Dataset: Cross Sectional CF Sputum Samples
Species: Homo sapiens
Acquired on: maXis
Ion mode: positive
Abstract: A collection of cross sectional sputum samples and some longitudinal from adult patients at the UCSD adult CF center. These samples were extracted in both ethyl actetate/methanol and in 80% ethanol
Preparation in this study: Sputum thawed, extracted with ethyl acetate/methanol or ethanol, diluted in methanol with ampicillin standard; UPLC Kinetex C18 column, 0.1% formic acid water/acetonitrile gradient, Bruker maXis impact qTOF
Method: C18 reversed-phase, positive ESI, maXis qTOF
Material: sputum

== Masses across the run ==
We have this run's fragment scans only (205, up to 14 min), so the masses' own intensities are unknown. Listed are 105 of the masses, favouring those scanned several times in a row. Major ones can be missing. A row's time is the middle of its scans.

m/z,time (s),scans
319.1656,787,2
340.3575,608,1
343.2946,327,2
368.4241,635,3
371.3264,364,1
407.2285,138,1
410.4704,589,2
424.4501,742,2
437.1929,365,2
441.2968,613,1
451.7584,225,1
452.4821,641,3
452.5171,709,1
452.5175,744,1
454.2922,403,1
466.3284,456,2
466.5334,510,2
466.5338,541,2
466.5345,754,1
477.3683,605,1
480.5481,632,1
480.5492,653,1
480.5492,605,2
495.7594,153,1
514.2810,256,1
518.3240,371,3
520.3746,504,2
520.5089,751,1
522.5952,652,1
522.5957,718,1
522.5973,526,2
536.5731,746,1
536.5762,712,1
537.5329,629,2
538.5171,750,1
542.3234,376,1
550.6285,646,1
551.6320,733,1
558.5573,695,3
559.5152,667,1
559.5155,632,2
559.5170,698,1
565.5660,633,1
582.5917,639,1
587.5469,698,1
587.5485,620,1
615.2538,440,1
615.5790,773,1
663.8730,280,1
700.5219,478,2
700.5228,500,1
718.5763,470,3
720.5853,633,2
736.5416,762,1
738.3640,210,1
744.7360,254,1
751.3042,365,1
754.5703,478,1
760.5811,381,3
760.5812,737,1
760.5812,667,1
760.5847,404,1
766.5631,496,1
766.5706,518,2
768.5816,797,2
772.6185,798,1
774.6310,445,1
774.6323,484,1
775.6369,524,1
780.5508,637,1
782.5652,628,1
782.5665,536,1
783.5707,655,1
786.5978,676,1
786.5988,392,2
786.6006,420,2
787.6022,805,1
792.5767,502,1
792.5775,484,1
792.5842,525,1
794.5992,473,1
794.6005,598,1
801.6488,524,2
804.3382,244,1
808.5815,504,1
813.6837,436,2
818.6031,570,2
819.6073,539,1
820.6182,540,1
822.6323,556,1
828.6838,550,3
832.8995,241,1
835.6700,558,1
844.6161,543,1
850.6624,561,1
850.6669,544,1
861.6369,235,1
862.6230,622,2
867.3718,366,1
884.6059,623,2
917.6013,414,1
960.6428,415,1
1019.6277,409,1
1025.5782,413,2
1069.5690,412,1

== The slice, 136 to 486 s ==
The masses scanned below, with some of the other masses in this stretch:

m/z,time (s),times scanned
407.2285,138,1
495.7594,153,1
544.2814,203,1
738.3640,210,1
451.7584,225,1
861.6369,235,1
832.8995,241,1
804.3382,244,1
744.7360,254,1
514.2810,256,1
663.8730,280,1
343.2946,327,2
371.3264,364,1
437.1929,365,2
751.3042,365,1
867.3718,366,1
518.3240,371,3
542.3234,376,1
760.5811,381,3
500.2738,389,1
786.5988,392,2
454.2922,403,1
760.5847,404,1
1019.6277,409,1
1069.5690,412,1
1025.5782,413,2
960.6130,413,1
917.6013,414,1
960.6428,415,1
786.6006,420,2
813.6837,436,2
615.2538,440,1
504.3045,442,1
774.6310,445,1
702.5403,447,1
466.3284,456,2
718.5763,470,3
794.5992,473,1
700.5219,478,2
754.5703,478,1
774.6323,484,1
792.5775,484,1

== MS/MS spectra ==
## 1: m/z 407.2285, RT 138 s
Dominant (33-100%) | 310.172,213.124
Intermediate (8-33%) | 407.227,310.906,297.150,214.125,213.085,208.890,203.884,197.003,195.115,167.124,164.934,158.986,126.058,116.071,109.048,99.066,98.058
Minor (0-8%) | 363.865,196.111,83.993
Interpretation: Likely formula C20H30N4O5 ([M+H]+, ion C20H31N4O5+). (p = 0.82).
Annotated peaks: 116.071: C5H10NO2+ | 196.111: C14H14N+ | 213.085: C9H13N2O4+ | 213.124: C10H17N2O3+ | 407.227: precursor
Possible structures for C20H30N4O5 [M+H]+ (probability): 11% O=C(O)C1CCCN1C(=O)C1CCCN1C(=O)C1CCCN1C(=O)C1CCCN1 (in silico) | 89% none of these

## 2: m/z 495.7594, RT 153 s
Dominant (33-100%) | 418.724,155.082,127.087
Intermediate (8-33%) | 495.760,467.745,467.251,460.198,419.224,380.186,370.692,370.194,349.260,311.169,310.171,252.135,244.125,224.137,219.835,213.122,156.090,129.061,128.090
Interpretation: Small ions: 127.087 C6H11N2O+. Formula: undetermined. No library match.

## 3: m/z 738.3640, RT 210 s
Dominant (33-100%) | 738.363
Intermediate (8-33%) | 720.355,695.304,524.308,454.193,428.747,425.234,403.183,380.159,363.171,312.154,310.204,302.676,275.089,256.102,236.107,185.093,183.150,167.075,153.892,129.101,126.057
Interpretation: Ion C37H49FN7O8+; neutral C37H48FN7O8, RDBE 17; structure open.
Annotated peaks: 126.057: C3H9FNO3+ | 167.075: C9H10FNO+• | 183.150: C10H19N2O+ | 695.304: C34H42FN7O8+• | 720.355: C37H47FN7O7+ (H2O lost) | 738.363: precursor

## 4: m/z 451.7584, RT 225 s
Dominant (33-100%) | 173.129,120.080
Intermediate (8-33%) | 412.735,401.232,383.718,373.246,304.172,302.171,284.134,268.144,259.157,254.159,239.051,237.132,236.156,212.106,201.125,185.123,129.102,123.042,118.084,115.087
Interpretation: Small ions: 120.080 C8H10N+, 115.087 C5H11N2O+. Commonly read as 120.080 (phenylalanine immonium), though other structures fit. Formula: undetermined. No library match.

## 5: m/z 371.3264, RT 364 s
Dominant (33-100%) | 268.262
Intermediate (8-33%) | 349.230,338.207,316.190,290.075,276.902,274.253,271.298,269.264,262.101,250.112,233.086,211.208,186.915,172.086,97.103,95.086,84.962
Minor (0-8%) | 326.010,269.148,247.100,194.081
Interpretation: Composition C21H43N2O3+; not identified further. (p = 0.97).
Annotated peaks: 95.086: C7H11+ | 268.262: C17H34NO+ | 271.298: C18H39O+ | 274.253: C19H32N+

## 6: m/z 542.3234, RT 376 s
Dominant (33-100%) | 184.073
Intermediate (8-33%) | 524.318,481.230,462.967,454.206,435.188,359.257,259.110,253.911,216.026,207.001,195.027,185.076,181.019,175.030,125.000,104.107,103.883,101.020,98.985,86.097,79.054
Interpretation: Fragments are those of a lysophosphatidylcholine. Mass fits LPC 20:5, C28H48NO7P, as [M+H]+. The chain is known only by its carbons and double bonds.
Annotated peaks: 79.054: C6H7+ | 86.097: C5H12N+ | 98.985: H4O4P+ | 104.107: C5H14NO+ | 125.000: C2H6O4P+ | 216.026: C4H11NO7P+ | 359.257: C23H35O3+

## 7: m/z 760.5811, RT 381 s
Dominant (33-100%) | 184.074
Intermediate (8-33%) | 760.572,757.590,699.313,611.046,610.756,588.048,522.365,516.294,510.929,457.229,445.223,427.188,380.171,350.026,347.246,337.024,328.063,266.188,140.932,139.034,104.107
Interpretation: Lipid: PC 34:1 (C42H82NO8P, [M+H]+). Sum composition; the individual chains are not resolved.
Annotated peaks: 104.107: C5H14NO+ | 266.188: C12H29NO3P+ | 347.246: C21H33NO3+•

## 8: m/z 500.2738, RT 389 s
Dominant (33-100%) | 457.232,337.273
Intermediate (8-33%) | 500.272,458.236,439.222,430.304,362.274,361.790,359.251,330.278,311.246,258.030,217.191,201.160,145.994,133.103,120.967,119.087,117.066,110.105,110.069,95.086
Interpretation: Small ions: 117.066 C4H9N2O2+, 95.086 C7H11+. Formula: undetermined. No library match.

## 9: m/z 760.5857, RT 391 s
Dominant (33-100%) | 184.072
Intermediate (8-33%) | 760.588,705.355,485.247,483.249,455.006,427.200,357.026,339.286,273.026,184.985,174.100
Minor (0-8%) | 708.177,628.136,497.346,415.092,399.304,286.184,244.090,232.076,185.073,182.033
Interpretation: Fragments are those of a phosphatidylcholine. Mass fits PC 34:1, C42H82NO8P, as [M+H]+.
Annotated peaks: 184.985: C3H6O7P+ | 760.588: precursor

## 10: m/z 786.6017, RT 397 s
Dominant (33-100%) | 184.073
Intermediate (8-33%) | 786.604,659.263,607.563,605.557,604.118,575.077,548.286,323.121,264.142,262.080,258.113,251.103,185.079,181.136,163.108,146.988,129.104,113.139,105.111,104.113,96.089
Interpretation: phosphatidylcholine; PC 36:2; C44H84NO8P; [M+H]+. Only the total of carbons and double bonds is known.
Annotated peaks: 251.103: C10H20O5P+ | 258.113: C15H16NO3+ | 607.563: C39H75O4+ | 786.604: precursor

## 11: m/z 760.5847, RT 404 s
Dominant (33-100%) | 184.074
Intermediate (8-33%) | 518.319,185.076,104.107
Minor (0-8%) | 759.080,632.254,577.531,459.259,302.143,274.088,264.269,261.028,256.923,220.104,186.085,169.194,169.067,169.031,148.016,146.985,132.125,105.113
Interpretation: Lipid PC 34:1 (C42H82NO8P, [M+H]+); chains and positions are not fixed. (p = 1.00).
Annotated peaks: 104.107: C5H14NO+ | 146.985: C4H4O4P+ | 148.016: C4H7NO3P+ | 264.269: C18H34N+

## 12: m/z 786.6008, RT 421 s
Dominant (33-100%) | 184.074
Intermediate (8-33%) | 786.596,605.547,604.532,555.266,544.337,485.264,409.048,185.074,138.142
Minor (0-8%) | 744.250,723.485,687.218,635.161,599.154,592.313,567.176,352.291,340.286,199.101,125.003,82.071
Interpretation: Level 3: PC 36:2 | C44H84NO8P | [M+H]+.
Annotated peaks: 340.286: C20H38NO3+ | 544.337: C28H51NO7P+ | 604.532: C38H70NO4+ | 605.547: C39H73O4+ | 786.596: precursor

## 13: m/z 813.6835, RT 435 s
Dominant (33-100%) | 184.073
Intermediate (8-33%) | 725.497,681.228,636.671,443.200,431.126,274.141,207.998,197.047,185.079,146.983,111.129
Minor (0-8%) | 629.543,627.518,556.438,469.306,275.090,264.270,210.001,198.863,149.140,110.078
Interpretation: Likely formula C47H93N2O6P ([M+H]+, ion C47H94N2O6P+). (p = 0.75). Class: Sphingolipids.
Annotated peaks: 264.270: C18H34N+ | 274.141: C9H25NO6P+ | 627.518: C36H72N2O4P+

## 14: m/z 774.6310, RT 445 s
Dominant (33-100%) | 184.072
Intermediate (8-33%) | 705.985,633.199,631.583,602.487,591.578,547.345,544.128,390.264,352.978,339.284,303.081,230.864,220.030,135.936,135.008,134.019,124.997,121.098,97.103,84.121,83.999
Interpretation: Ion formula probably C44H89NO7P+. This scan alone may not settle the call.

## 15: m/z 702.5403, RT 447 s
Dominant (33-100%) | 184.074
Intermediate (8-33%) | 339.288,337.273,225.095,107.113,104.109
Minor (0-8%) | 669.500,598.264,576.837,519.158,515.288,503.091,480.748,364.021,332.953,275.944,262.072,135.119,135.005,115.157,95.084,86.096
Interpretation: Ion formula probably C39H77NO7P+. (p = 0.81). Class: Glycerophospholipids.
Annotated peaks: 86.096: C5H12N+ | 337.273: C21H37O3+ | 339.288: C21H39O3+

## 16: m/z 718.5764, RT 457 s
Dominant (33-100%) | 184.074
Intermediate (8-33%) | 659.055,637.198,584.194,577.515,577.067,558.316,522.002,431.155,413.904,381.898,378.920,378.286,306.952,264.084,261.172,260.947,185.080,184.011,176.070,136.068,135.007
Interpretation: Lipid: PC O-32:1 (C40H80NO7P, [M+H]+).
Annotated peaks: 176.070: C10H10NO2+ | 261.172: C16H23NO2+•

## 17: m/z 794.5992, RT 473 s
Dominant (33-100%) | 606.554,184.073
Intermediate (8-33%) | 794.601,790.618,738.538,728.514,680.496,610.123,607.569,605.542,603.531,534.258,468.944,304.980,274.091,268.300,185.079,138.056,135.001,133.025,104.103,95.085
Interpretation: Likely formula C46H84NO7P ([M+H]+, ion C46H85NO7P+). This scan alone may not settle the call. (p = 0.74).
Annotated peaks: 95.085: C7H11+ | 138.056: C7H8NO2+ | 268.300: C18H38N+ | 603.531: C39H71O4+ | 738.538: C42H77NO7P+ (C4H8 lost) | 794.601: precursor

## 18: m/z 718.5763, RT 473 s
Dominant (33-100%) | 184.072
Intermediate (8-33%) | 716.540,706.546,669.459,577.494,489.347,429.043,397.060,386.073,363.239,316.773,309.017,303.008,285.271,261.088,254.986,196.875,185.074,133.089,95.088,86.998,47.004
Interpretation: Lipid: PC O-32:1 (C40H80NO7P, [M+H]+). Sum composition; the individual chains are not resolved.
Annotated peaks: 261.088: C11H18O5P+ | 577.494: C33H70O5P+

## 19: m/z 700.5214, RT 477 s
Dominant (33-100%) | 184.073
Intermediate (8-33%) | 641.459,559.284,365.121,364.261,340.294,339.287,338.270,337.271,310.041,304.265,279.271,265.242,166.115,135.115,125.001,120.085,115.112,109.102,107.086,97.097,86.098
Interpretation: Ion formula probably C39H75NO7P+. This scan alone may not settle the call.

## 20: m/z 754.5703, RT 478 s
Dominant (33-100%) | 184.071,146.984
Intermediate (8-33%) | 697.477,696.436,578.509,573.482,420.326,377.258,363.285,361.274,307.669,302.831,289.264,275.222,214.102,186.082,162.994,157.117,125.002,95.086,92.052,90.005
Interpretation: Ion formula probably C43H81NO7P+. The call may need more than this one scan.

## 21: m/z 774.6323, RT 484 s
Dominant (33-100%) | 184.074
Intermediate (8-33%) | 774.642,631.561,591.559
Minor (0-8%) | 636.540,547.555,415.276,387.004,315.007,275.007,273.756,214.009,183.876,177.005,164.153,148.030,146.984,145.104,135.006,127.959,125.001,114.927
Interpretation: Likely the lipid PC O-36:1 (C44H88NO7P, [M+H]+). (p = 0.75).
Annotated peaks: 146.984: C4H4O4P+ | 774.642: precursor

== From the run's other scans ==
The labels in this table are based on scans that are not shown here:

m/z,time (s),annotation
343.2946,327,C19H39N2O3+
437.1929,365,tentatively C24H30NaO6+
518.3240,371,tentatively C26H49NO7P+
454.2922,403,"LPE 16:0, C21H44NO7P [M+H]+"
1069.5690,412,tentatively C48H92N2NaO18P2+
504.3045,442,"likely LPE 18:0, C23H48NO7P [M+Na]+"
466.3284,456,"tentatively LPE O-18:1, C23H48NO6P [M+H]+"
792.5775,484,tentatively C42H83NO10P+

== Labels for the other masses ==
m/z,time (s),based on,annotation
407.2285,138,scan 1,probably C20H30N4O5 [M+H]+
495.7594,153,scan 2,unlabelled
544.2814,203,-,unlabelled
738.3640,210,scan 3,C37H49FN7O8+
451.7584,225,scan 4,unlabelled
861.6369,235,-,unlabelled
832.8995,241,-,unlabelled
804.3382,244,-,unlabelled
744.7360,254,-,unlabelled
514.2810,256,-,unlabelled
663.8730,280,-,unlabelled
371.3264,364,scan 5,C21H43N2O3+
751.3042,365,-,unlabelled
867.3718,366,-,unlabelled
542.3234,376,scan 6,"LPC 20:5, C28H48NO7P [M+H]+"
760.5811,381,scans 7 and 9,"PC 34:1, C42H82NO8P [M+H]+"
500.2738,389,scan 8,unlabelled
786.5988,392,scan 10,"PC 36:2, C44H84NO8P [M+H]+"
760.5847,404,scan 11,"PC 34:1, C42H82NO8P [M+H]+"
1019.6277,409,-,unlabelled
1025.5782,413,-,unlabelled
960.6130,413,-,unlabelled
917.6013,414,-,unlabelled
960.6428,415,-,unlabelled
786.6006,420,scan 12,"PC 36:2, C44H84NO8P [M+H]+"
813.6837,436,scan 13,probably C47H93N2O6P [M+H]+
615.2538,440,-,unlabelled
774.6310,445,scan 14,tentatively C44H89NO7P+
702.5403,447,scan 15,tentatively C39H77NO7P+
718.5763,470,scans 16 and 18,"PC O-32:1, C40H80NO7P [M+H]+"
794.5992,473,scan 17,probably C46H84NO7P [M+H]+
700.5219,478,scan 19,tentatively C39H75NO7P+
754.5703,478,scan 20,tentatively C43H81NO7P+
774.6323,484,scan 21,"likely PC O-36:1, C44H88NO7P [M+H]+"